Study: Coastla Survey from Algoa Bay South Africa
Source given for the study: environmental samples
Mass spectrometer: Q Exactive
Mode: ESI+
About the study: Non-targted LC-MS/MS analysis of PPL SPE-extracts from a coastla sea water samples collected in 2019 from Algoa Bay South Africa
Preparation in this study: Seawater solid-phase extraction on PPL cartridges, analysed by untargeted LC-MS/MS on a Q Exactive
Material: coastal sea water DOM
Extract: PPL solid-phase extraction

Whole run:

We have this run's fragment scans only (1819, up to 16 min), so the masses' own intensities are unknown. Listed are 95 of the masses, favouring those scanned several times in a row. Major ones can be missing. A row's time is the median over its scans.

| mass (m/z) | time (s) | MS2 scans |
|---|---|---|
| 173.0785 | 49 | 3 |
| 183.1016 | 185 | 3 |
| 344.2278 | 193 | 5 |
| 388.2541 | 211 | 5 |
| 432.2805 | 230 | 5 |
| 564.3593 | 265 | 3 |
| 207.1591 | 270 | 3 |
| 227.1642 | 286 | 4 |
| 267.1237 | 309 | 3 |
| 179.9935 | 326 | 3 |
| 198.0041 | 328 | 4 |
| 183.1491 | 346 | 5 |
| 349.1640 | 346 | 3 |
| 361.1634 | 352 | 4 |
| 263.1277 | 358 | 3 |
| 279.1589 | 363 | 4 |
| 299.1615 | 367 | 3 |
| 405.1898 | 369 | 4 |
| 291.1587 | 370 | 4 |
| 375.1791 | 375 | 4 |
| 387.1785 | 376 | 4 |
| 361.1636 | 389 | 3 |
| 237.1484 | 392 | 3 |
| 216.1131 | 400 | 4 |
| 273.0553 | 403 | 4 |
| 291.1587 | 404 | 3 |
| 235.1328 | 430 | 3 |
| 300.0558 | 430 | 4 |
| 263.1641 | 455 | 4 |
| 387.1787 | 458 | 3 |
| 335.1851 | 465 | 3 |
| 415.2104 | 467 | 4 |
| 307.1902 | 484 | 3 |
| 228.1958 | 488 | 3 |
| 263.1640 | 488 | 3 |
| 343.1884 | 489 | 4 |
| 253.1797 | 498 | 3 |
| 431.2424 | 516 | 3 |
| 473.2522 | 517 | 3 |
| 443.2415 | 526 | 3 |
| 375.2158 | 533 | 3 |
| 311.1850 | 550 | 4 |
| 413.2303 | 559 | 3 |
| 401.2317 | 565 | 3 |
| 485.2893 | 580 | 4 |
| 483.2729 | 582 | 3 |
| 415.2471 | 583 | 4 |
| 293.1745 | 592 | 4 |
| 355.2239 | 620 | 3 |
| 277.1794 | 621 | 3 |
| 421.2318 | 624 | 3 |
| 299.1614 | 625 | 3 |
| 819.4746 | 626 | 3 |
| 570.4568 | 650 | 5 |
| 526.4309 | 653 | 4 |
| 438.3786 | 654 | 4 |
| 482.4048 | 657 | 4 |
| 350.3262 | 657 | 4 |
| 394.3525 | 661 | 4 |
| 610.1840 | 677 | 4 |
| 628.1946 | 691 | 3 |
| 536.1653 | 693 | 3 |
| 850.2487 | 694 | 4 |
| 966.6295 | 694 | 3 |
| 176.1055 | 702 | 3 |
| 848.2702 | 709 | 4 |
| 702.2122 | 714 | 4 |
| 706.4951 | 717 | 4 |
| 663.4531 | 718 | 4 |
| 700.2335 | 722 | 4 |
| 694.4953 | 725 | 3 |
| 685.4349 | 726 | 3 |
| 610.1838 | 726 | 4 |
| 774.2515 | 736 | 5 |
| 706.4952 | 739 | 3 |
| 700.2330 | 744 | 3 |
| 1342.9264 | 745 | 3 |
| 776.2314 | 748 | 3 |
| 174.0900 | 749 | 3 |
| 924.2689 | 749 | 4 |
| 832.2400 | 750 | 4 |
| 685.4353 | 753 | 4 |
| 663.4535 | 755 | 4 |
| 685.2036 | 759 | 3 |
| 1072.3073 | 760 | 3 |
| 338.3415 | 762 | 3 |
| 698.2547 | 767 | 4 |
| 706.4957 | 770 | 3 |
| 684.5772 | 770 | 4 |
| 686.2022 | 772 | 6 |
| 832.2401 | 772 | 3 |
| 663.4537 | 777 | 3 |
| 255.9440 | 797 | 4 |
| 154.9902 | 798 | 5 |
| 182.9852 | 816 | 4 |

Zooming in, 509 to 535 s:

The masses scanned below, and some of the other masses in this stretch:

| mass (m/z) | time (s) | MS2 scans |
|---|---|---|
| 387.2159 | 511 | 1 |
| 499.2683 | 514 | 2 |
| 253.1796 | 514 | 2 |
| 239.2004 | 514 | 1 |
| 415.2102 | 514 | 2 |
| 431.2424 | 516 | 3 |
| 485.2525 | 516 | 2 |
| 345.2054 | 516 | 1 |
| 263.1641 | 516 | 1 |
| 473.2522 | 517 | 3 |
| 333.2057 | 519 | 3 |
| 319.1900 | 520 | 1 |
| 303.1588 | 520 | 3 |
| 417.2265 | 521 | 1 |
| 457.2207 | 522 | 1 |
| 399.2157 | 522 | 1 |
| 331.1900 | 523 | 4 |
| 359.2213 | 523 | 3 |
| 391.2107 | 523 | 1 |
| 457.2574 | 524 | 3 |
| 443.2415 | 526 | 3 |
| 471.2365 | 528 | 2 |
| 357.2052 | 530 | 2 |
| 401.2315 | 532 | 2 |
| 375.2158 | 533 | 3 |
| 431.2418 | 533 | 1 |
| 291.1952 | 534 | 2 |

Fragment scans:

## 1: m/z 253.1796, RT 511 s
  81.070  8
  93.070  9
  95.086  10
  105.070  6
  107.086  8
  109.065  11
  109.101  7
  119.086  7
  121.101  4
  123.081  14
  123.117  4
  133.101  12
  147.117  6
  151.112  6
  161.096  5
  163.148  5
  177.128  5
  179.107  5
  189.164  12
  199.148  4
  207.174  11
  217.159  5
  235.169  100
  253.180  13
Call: C15H25O3+; most likely C15H24O3 as [M+H]+. No structure assigned. Estimated probability 0.89.
Fragment ions:
- 81.070: C6H9+
- 93.070: C7H9+
- 95.086: C7H11+
- 105.070: C8H9+
- 107.086: C8H11+
- 109.065: C7H9O+
- 109.101: C8H13+
- 119.086: C9H11+
- 123.081: C8H11O+
- 123.117: C9H15+
- 147.117: C11H15+
- 151.112: C10H15O+
- 163.148: C12H19+ loss of C3H6O3
- 177.128: C12H17O+ loss of C3H8O2
- 179.107: C11H15O2+ loss of C4H10O
- 189.164: C14H21+ loss of CH2O2 + H2O
- 199.148: C15H19+ loss of 3 H2O
- 207.174: C14H23O+ loss of CH2O2
- 217.159: C15H21O+ loss of 2 H2O
- 235.169: C15H23O2+ loss of H2O
- 253.180: C15H25O3+ precursor

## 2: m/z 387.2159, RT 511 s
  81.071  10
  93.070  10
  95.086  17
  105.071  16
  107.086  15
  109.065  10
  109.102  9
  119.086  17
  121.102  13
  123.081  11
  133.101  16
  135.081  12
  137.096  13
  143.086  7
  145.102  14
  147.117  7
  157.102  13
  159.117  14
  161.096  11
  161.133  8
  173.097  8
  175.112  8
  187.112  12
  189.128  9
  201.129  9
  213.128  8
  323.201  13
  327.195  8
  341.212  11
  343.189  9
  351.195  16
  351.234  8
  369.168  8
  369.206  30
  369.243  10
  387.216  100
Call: The ion is C23H31O5+. Estimated probability 0.97.
Candidates, with the chance of each:
- 5% CC1(C)C(=O)C(O)CC2C1=CC(O)C1C2(C)C(=O)CC2(C)C(C=O)C(O)CC12C as [M+H-H2O]+
- 5% CC1(C)C(=O)C(O)CC2C1=CCC1C2(C)C(=O)CC2(C)C(C=O)C(=O)CC12C as [M+H]+ (in silico)
- 90% none of these
Fragment ions:
- 81.071: C6H9+
- 93.070: C7H9+
- 95.086: C7H11+
- 105.071: C8H9+
- 107.086: C8H11+
- 109.065: C7H9O+
- 109.102: C8H13+
- 119.086: C9H11+
- 123.081: C8H11O+
- 137.096: C9H13O+
- 143.086: C11H11+
- 147.117: C11H15+
- 157.102: C12H13+
- 161.096: C11H13O+
- 161.133: C12H17+
- 173.097: C12H13O+
- 175.112: C12H15O+
- 187.112: C13H15O+
- 189.128: C13H17O+
- 201.129: C14H17O+
- 213.128: C15H17O+
- 323.201: C22H27O2+ loss of CH2O2 + H2O
- 341.212: C22H29O3+ loss of CH2O2
- 387.216: C23H31O5+ precursor

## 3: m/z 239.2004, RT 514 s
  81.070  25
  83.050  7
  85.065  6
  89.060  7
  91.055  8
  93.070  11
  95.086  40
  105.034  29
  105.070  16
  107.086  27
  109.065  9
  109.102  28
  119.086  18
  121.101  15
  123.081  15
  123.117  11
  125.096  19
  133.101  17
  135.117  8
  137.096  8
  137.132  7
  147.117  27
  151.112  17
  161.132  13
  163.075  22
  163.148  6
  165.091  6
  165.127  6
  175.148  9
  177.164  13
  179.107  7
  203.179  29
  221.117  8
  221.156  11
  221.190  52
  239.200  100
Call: The ion is C15H27O2+. Estimated probability 1.00.
Fragment ions:
- 81.070: C6H9+
- 83.050: C5H7O+
- 85.065: C5H9O+
- 91.055: C7H7+
- 93.070: C7H9+
- 95.086: C7H11+
- 105.070: C8H9+
- 107.086: C8H11+
- 109.065: C7H9O+
- 109.102: C8H13+
- 119.086: C9H11+
- 123.081: C8H11O+
- 123.117: C9H15+
- 125.096: C8H13O+
- 135.117: C10H15+
- 137.096: C9H13O+
- 137.132: C10H17+
- 151.112: C10H15O+ loss of C5H12O
- 161.132: C12H17+
- 163.148: C12H19+ loss of C3H8O2
- 165.127: C11H17O+ loss of C4H10O
- 175.148: C13H19+
- 177.164: C13H21+ loss of C2H6O2
- 203.179: C15H23+ loss of 2 H2O
- 221.190: C15H25O+ loss of H2O
- 239.200: C15H27O2+ precursor

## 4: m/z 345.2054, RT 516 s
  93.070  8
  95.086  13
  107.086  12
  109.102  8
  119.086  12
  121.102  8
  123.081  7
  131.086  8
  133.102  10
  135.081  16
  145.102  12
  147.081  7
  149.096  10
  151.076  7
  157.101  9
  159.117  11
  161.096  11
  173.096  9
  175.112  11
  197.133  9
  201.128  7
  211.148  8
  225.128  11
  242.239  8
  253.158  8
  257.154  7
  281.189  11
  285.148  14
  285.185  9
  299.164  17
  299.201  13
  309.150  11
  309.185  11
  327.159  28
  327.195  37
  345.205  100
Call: The ion is C21H29O4+. Estimated probability 1.00.
Candidates for C21H28O4 [M+H]+, with the chance of each:
- 16% 21-hydroxypregn-4-ene-3,11,20-trione, CC12CCC(=O)C=C1CCC1C2C(=O)CC2(C)C(C(=O)CO)CCC12
- 4% CC1=C2C(O)C(=O)OC3CC4C(C)(C)C(=O)C=CC4(C)C(CC1)C23C
- 4% CC1OC2C(=O)C3C(CC=C4CC(O)CCC43C)C3C(=O)CC1C23C
- 76% none of these
Fragment ions:
- 93.070: C7H9+
- 95.086: C7H11+
- 107.086: C8H11+
- 109.102: C8H13+
- 119.086: C9H11+
- 123.081: C8H11O+
- 131.086: C10H11+
- 147.081: C10H11O+
- 149.096: C10H13O+
- 151.076: C9H11O2+
- 157.101: C12H13+
- 161.096: C11H13O+
- 173.096: C12H13O+
- 175.112: C12H15O+
- 197.133: C15H17+
- 201.128: C14H17O+
- 211.148: C16H19+
- 225.128: C16H17O+
- 253.158: C18H21O+ loss of C3H8O3
- 257.154: C17H21O2+ loss of C4H8O2
- 285.148: C18H21O3+ loss of C3H8O
- 285.185: C19H25O2+ loss of C2H4O2
- 299.164: C19H23O3+ loss of C2H6O
- 299.201: C20H27O2+ loss of CH2O2
- 309.185: C21H25O2+ loss of 2 H2O
- 327.195: C21H27O3+ loss of H2O
- 345.205: C21H29O4+ precursor

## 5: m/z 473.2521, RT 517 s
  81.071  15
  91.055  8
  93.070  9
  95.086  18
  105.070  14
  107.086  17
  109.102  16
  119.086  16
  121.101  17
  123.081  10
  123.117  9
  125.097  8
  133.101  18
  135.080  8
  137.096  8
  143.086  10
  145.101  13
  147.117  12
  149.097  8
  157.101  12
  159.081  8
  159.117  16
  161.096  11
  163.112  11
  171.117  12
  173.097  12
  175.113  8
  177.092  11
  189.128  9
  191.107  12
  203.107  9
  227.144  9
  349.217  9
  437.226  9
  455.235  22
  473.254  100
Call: Ion formula probably C27H37O7+. A better scan would help confirm this. Estimated probability 0.81.
Fragment ions:
- 81.071: C6H9+
- 91.055: C7H7+
- 93.070: C7H9+
- 95.086: C7H11+
- 105.070: C8H9+
- 107.086: C8H11+
- 109.102: C8H13+
- 119.086: C9H11+
- 123.081: C8H11O+
- 123.117: C9H15+
- 125.097: C8H13O+
- 137.096: C9H13O+
- 143.086: C11H11+
- 147.117: C11H15+
- 149.097: C10H13O+
- 157.101: C12H13+
- 159.081: C11H11O+
- 161.096: C11H13O+
- 163.112: C11H15O+
- 171.117: C13H15+
- 173.097: C12H13O+
- 175.113: C12H15O+
- 177.092: C11H13O2+
- 189.128: C13H17O+
- 191.107: C12H15O2+
- 203.107: C13H15O2+
- 227.144: C16H19O+
- 349.217: C24H29O2+
- 473.254: C27H37O7+ precursor

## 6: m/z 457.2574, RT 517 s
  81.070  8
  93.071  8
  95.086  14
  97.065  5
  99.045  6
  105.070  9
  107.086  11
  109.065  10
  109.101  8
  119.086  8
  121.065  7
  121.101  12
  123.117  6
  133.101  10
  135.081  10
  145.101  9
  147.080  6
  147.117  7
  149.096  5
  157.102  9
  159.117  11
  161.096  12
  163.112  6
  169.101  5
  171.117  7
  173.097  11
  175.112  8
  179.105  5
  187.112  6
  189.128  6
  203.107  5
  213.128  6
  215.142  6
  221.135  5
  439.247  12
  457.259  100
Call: Ion formula probably C27H37O6+. Estimated probability 0.67.
Fragment ions:
- 81.070: C6H9+
- 93.071: C7H9+
- 95.086: C7H11+
- 97.065: C6H9O+
- 99.045: C5H7O2+
- 105.070: C8H9+
- 107.086: C8H11+
- 109.065: C7H9O+
- 109.101: C8H13+
- 119.086: C9H11+
- 121.065: C8H9O+
- 123.117: C9H15+
- 147.080: C10H11O+
- 147.117: C11H15+
- 149.096: C10H13O+
- 157.102: C12H13+
- 161.096: C11H13O+
- 163.112: C11H15O+
- 169.101: C13H13+
- 171.117: C13H15+
- 173.097: C12H13O+
- 175.112: C12H15O+
- 187.112: C13H15O+
- 189.128: C13H17O+
- 203.107: C13H15O2+
- 213.128: C15H17O+
- 457.259: C27H37O6+ precursor

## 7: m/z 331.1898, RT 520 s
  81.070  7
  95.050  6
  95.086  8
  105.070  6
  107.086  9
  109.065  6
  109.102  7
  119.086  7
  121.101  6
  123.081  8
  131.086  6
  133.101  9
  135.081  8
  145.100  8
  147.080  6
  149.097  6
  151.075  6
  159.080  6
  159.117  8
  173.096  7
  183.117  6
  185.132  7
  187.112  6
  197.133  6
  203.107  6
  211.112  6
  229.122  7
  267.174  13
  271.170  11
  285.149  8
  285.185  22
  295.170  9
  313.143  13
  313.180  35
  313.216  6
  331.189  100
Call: The ion is C20H27O4+. Estimated probability 1.00.
Fragment ions:
- 81.070: C6H9+
- 95.050: C6H7O+
- 95.086: C7H11+
- 105.070: C8H9+
- 107.086: C8H11+
- 109.065: C7H9O+
- 109.102: C8H13+
- 119.086: C9H11+
- 123.081: C8H11O+
- 131.086: C10H11+
- 147.080: C10H11O+
- 149.097: C10H13O+
- 151.075: C9H11O2+
- 159.080: C11H11O+
- 173.096: C12H13O+
- 183.117: C14H15+
- 185.132: C14H17+
- 187.112: C13H15O+
- 197.133: C15H17+
- 203.107: C13H15O2+
- 211.112: C15H15O+
- 229.122: C15H17O2+
- 267.174: C19H23O+ loss of CH2O2 + H2O
- 271.170: C18H23O2+ loss of C2H4O2
- 285.149: C18H21O3+ loss of C2H6O
- 285.185: C19H25O2+ loss of CH2O2
- 295.170: C20H23O2+ loss of 2 H2O
- 313.180: C20H25O3+ loss of H2O
- 331.189: C20H27O4+ precursor

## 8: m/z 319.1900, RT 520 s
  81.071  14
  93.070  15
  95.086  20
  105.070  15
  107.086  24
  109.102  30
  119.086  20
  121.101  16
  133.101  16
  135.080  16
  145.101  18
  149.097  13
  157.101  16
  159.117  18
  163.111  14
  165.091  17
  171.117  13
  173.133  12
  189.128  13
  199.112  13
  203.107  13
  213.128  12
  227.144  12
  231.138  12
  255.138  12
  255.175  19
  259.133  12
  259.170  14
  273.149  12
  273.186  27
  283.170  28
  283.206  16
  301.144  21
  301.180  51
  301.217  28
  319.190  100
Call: The ion is C19H27O4+. Estimated probability 0.99.
Fragment ions:
- 81.071: C6H9+
- 93.070: C7H9+
- 95.086: C7H11+
- 105.070: C8H9+
- 107.086: C8H11+
- 109.102: C8H13+
- 119.086: C9H11+
- 149.097: C10H13O+
- 157.101: C12H13+
- 163.111: C11H15O+
- 165.091: C10H13O2+
- 171.117: C13H15+
- 173.133: C13H17+
- 189.128: C13H17O+
- 199.112: C14H15O+
- 203.107: C13H15O2+
- 213.128: C15H17O+
- 227.144: C16H19O+ loss of C3H8O3
- 231.138: C15H19O2+ loss of C4H8O2
- 255.138: C17H19O2+
- 255.175: C18H23O+ loss of CH2O2 + H2O
- 259.133: C16H19O3+ loss of C3H8O
- 259.170: C17H23O2+ loss of C2H4O2
- 273.149: C17H21O3+ loss of C2H6O
- 273.186: C18H25O2+ loss of CH2O2
- 283.170: C19H23O2+ loss of 2 H2O
- 301.180: C19H25O3+ loss of H2O
- 319.190: C19H27O4+ precursor

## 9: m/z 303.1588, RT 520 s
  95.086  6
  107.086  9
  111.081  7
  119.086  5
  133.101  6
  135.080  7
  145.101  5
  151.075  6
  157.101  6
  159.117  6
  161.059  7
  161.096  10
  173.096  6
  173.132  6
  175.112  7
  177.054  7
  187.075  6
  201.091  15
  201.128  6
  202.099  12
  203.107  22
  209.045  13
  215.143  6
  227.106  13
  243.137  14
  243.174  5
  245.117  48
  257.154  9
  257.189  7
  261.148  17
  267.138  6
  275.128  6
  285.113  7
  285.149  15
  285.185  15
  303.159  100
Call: The ion is C18H23O4+. Estimated probability 1.00.
Fragment ions:
- 95.086: C7H11+
- 107.086: C8H11+
- 111.081: C7H11O+
- 119.086: C9H11+
- 151.075: C9H11O2+
- 157.101: C12H13+
- 161.059: C10H9O2+
- 161.096: C11H13O+
- 173.096: C12H13O+
- 173.132: C13H17+
- 175.112: C12H15O+
- 177.054: C10H9O3+
- 187.075: C12H11O2+
- 201.091: C13H13O2+
- 201.128: C14H17O+
- 202.099: C13H14O2+•
- 203.107: C13H15O2+
- 215.143: C15H19O+ loss of C3H4O3
- 245.117: C15H17O3+ loss of C3H6O
- 257.154: C17H21O2+ loss of CH2O2
- 261.148: C16H21O3+ loss of C2H2O
- 267.138: C18H19O2+ loss of 2 H2O
- 275.128: C16H19O4+ loss of C2H4
- 285.149: C18H21O3+ loss of H2O
- 303.159: C18H23O4+ precursor

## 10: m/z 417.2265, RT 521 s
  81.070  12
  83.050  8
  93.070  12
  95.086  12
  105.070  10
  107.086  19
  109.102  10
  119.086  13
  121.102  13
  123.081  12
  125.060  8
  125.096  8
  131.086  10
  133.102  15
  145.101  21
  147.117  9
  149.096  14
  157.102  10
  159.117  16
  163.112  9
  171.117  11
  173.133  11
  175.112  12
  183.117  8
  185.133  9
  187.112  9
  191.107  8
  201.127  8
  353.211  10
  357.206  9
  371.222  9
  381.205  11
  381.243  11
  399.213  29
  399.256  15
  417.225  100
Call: Precursor loses CH2O2 to 371.222, C2H4O2 to 357.206, CH2O2 + H2O to 353.211. Small ions: 173.133 C13H17+, 171.117 C13H15+, 157.102 C12H13+, 149.096 C10H13O+, 147.117 C11H15+, 131.086 C10H11+, 125.096 C8H13O+, 125.060 C7H9O2+, 123.081 C8H11O+, 119.086 C9H11+, 109.102 C8H13+, 107.086 C8H11+, 105.070 C8H9+, 95.086 C7H11+, 93.070 C7H9+, 83.050 C5H7O+, 81.070 C6H9+.

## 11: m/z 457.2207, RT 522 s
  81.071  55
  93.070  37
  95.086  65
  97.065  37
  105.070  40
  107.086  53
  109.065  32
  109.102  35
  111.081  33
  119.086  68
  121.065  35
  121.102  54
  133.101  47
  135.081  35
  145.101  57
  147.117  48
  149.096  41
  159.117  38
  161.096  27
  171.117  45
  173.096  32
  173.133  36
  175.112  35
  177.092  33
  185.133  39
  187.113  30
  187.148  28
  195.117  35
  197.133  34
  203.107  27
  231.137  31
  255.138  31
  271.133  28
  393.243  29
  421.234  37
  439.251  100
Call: Small ions: 173.133 C13H17+, 173.096 C12H13O+, 171.117 C13H15+, 149.096 C10H13O+, 147.117 C11H15+, 121.065 C8H9O+, 119.086 C9H11+, 111.081 C7H11O+, 109.102 C8H13+, 109.065 C7H9O+, 107.086 C8H11+, 105.070 C8H9+, 97.065 C6H9O+, 95.086 C7H11+, 93.070 C7H9+, 81.071 C6H9+.

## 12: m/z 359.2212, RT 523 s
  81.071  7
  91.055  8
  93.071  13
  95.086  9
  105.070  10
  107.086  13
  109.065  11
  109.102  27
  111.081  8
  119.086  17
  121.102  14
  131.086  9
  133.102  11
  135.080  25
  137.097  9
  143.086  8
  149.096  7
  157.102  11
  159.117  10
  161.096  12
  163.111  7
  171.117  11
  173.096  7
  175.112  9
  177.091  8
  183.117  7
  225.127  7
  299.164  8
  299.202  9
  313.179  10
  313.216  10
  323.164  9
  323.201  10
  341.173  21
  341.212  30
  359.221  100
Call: The ion is C22H31O4+. Estimated probability 1.00.
Fragment ions:
- 81.071: C6H9+
- 91.055: C7H7+
- 93.071: C7H9+
- 95.086: C7H11+
- 105.070: C8H9+
- 107.086: C8H11+
- 109.065: C7H9O+
- 109.102: C8H13+
- 111.081: C7H11O+
- 119.086: C9H11+
- 131.086: C10H11+
- 137.097: C9H13O+
- 143.086: C11H11+
- 149.096: C10H13O+
- 157.102: C12H13+
- 161.096: C11H13O+
- 163.111: C11H15O+
- 171.117: C13H15+
- 173.096: C12H13O+
- 175.112: C12H15O+
- 177.091: C11H13O2+
- 183.117: C14H15+
- 225.127: C16H17O+
- 299.164: C19H23O3+ loss of C3H8O
- 299.202: C20H27O2+ loss of C2H4O2
- 313.216: C21H29O2+ loss of CH2O2
- 323.201: C22H27O2+ loss of 2 H2O
- 341.212: C22H29O3+ loss of H2O
- 359.221: C22H31O4+ precursor

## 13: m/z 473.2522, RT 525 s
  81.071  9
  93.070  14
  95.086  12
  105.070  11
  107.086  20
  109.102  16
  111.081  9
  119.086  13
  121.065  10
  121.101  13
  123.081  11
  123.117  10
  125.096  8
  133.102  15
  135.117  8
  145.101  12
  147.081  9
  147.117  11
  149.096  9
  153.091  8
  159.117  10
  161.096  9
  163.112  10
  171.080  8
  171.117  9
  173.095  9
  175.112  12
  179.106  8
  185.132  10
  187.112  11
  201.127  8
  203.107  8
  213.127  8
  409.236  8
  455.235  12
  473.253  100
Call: The ion is C27H37O7+. Estimated probability 1.00.
Fragment ions:
- 81.071: C6H9+
- 93.070: C7H9+
- 95.086: C7H11+
- 105.070: C8H9+
- 107.086: C8H11+
- 109.102: C8H13+
- 111.081: C7H11O+
- 119.086: C9H11+
- 121.065: C8H9O+
- 123.081: C8H11O+
- 123.117: C9H15+
- 125.096: C8H13O+
- 135.117: C10H15+
- 147.081: C10H11O+
- 147.117: C11H15+
- 149.096: C10H13O+
- 153.091: C9H13O2+
- 161.096: C11H13O+
- 163.112: C11H15O+
- 171.080: C12H11O+
- 171.117: C13H15+
- 175.112: C12H15O+
- 179.106: C11H15O2+
- 185.132: C14H17+
- 187.112: C13H15O+
- 201.127: C14H17O+
- 203.107: C13H15O2+
- 213.127: C15H17O+
- 473.253: C27H37O7+ precursor

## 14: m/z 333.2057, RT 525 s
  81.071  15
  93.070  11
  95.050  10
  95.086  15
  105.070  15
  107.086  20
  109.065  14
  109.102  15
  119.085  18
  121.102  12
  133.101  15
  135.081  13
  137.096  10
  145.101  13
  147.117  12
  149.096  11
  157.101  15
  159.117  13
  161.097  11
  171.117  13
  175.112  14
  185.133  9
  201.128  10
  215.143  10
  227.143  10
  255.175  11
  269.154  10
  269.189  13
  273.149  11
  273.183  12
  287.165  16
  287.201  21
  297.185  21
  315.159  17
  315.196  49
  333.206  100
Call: C20H29O4+; most likely C20H28O4 as [M+H]+. No structure assigned. Estimated probability 0.86.
Fragment ions:
- 81.071: C6H9+
- 93.070: C7H9+
- 95.050: C6H7O+
- 95.086: C7H11+
- 105.070: C8H9+
- 107.086: C8H11+
- 109.065: C7H9O+
- 109.102: C8H13+
- 119.085: C9H11+
- 137.096: C9H13O+
- 147.117: C11H15+
- 149.096: C10H13O+
- 157.101: C12H13+
- 161.097: C11H13O+
- 171.117: C13H15+
- 175.112: C12H15O+
- 185.133: C14H17+
- 201.128: C14H17O+
- 215.143: C15H19O+
- 227.143: C16H19O+
- 255.175: C18H23O+ loss of C2H6O3
- 269.154: C18H21O2+
- 273.149: C17H21O3+ loss of C3H8O
- 287.165: C18H23O3+ loss of C2H6O
- 287.201: C19H27O2+ loss of CH2O2
- 297.185: C20H25O2+ loss of 2 H2O
- 315.196: C20H27O3+ loss of H2O
- 333.206: C20H29O4+ precursor

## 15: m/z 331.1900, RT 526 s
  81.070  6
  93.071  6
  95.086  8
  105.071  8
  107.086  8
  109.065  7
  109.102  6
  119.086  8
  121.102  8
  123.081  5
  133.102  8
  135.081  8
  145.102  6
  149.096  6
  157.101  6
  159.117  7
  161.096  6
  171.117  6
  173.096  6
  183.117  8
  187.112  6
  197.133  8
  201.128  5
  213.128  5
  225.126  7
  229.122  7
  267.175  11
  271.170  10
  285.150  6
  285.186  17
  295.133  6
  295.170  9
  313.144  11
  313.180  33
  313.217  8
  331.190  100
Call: The ion is C20H27O4+. Estimated probability 1.00.
Fragment ions:
- 81.070: C6H9+
- 93.071: C7H9+
- 95.086: C7H11+
- 105.071: C8H9+
- 107.086: C8H11+
- 109.065: C7H9O+
- 109.102: C8H13+
- 119.086: C9H11+
- 123.081: C8H11O+
- 149.096: C10H13O+
- 157.101: C12H13+
- 161.096: C11H13O+
- 171.117: C13H15+
- 173.096: C12H13O+
- 183.117: C14H15+
- 187.112: C13H15O+
- 197.133: C15H17+
- 201.128: C14H17O+
- 213.128: C15H17O+
- 229.122: C15H17O2+
- 267.175: C19H23O+ loss of CH2O2 + H2O
- 271.170: C18H23O2+ loss of C2H4O2
- 285.150: C18H21O3+ loss of C2H6O
- 285.186: C19H25O2+ loss of CH2O2
- 295.170: C20H23O2+ loss of 2 H2O
- 313.180: C20H25O3+ loss of H2O
- 331.190: C20H27O4+ precursor

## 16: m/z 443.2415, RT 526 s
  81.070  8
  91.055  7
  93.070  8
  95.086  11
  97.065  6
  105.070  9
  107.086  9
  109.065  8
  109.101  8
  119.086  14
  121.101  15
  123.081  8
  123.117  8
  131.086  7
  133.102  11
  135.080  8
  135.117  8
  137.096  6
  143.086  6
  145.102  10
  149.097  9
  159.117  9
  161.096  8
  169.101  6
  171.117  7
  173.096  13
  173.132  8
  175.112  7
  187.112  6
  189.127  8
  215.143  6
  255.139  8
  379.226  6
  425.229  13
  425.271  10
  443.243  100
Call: Ion formula probably C26H35O6+. A better scan would help confirm this. Estimated probability 0.70.
Fragment ions:
- 81.070: C6H9+
- 91.055: C7H7+
- 93.070: C7H9+
- 95.086: C7H11+
- 97.065: C6H9O+
- 105.070: C8H9+
- 107.086: C8H11+
- 109.065: C7H9O+
- 109.101: C8H13+
- 119.086: C9H11+
- 123.081: C8H11O+
- 123.117: C9H15+
- 131.086: C10H11+
- 135.117: C10H15+
- 137.096: C9H13O+
- 143.086: C11H11+
- 149.097: C10H13O+
- 161.096: C11H13O+
- 169.101: C13H13+
- 171.117: C13H15+
- 173.096: C12H13O+
- 173.132: C13H17+
- 175.112: C12H15O+
- 187.112: C13H15O+
- 189.127: C13H17O+
- 215.143: C15H19O+
- 255.139: C17H19O2+
- 443.243: C26H35O6+ precursor

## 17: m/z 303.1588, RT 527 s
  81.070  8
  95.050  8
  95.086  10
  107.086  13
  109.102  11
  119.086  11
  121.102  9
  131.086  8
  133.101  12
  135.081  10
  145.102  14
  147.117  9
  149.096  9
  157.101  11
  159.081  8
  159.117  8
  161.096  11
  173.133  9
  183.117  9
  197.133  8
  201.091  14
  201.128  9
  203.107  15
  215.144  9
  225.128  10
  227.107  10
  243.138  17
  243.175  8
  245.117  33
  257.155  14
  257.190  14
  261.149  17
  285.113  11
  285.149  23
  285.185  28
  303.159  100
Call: The ion is C18H23O4+. Estimated probability 1.00.
Fragment ions:
- 81.070: C6H9+
- 95.050: C6H7O+
- 95.086: C7H11+
- 107.086: C8H11+
- 109.102: C8H13+
- 119.086: C9H11+
- 131.086: C10H11+
- 147.117: C11H15+
- 149.096: C10H13O+
- 157.101: C12H13+
- 159.081: C11H11O+
- 161.096: C11H13O+
- 173.133: C13H17+
- 183.117: C14H15+
- 197.133: C15H17+
- 201.091: C13H13O2+
- 201.128: C14H17O+
- 203.107: C13H15O2+
- 215.144: C15H19O+ loss of C3H4O3
- 225.128: C16H17O+ loss of C2H6O3
- 227.107: C15H15O2+ loss of C3H8O2
- 243.138: C16H19O2+ loss of C2H4O2
- 245.117: C15H17O3+ loss of C3H6O
- 257.155: C17H21O2+ loss of CH2O2
- 261.149: C16H21O3+ loss of C2H2O
- 285.149: C18H21O3+ loss of H2O
- 303.159: C18H23O4+ precursor

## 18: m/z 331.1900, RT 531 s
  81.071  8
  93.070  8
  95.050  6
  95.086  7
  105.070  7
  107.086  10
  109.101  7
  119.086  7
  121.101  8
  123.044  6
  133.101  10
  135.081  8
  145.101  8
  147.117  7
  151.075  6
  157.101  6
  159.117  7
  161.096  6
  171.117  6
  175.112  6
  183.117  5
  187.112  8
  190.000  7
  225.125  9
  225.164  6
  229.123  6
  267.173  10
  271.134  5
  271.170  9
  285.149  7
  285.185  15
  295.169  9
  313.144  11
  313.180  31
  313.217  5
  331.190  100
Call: The ion is C20H27O4+. Estimated probability 0.99.
Fragment ions:
- 81.071: C6H9+
- 93.070: C7H9+
- 95.050: C6H7O+
- 95.086: C7H11+
- 105.070: C8H9+
- 107.086: C8H11+
- 109.101: C8H13+
- 119.086: C9H11+
- 123.044: C7H7O2+
- 147.117: C11H15+
- 151.075: C9H11O2+
- 157.101: C12H13+
- 161.096: C11H13O+
- 171.117: C13H15+
- 175.112: C12H15O+
- 183.117: C14H15+
- 187.112: C13H15O+
- 225.164: C17H21+
- 229.123: C15H17O2+
- 271.134: C17H19O3+ loss of C3H8O
- 271.170: C18H23O2+ loss of C2H4O2
- 285.149: C18H21O3+ loss of C2H6O
- 285.185: C19H25O2+ loss of CH2O2
- 295.169: C20H23O2+ loss of 2 H2O
- 313.180: C20H25O3+ loss of H2O
- 331.190: C20H27O4+ precursor

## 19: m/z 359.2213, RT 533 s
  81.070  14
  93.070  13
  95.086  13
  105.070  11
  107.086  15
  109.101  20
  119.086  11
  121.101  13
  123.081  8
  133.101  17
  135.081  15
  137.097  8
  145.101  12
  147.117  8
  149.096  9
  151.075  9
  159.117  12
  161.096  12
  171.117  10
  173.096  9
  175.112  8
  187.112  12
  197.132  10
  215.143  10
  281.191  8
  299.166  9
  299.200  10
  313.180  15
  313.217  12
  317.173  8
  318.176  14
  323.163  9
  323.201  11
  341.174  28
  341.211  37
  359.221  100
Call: The ion is C22H31O4+. Estimated probability 0.99.
Fragment ions:
- 81.070: C6H9+
- 93.070: C7H9+
- 95.086: C7H11+
- 105.070: C8H9+
- 107.086: C8H11+
- 109.101: C8H13+
- 119.086: C9H11+
- 123.081: C8H11O+
- 137.097: C9H13O+
- 147.117: C11H15+
- 149.096: C10H13O+
- 151.075: C9H11O2+
- 161.096: C11H13O+
- 171.117: C13H15+
- 173.096: C12H13O+
- 175.112: C12H15O+
- 187.112: C13H15O+
- 197.132: C15H17+
- 215.143: C15H19O+
- 281.191: C20H25O+ loss of C2H6O3
- 299.166: C19H23O3+ loss of C3H8O
- 313.180: C20H25O3+ loss of C2H6O
- 313.217: C21H29O2+ loss of CH2O2
- 323.201: C22H27O2+ loss of 2 H2O
- 341.211: C22H29O3+ loss of H2O
- 359.221: C22H31O4+ precursor

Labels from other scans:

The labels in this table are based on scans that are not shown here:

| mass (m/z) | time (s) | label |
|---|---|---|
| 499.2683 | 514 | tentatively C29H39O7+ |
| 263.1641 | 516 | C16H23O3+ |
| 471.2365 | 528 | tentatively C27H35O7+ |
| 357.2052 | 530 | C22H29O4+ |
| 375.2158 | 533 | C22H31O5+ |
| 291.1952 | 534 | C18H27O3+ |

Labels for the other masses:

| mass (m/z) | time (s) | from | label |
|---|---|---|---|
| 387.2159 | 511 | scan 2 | C23H31O5+ |
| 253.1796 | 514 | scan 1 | probably C15H24O3 [M+H]+ |
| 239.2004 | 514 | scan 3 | C15H27O2+ |
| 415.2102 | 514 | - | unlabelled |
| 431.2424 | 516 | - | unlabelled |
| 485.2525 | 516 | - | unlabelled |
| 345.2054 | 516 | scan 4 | C21H29O4+ |
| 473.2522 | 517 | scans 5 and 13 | tentatively C27H37O7+ |
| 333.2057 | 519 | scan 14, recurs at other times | probably C20H28O4 [M+H]+ (perhaps background, or a peak's tail) |
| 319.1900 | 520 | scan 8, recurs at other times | C19H27O4+ (perhaps background, or a peak's tail) |
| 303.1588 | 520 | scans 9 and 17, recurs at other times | C18H23O4+ (perhaps background, or a peak's tail) |
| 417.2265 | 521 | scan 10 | unlabelled |
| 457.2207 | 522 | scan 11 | unlabelled |
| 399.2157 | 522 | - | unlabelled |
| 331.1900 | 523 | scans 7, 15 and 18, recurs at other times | C20H27O4+ (perhaps background, or a peak's tail) |
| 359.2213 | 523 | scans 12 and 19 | C22H31O4+ |
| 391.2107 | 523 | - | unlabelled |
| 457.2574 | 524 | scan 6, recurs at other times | tentatively C27H37O6+ (perhaps background, or a peak's tail) |
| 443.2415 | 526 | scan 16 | tentatively C26H35O6+ |
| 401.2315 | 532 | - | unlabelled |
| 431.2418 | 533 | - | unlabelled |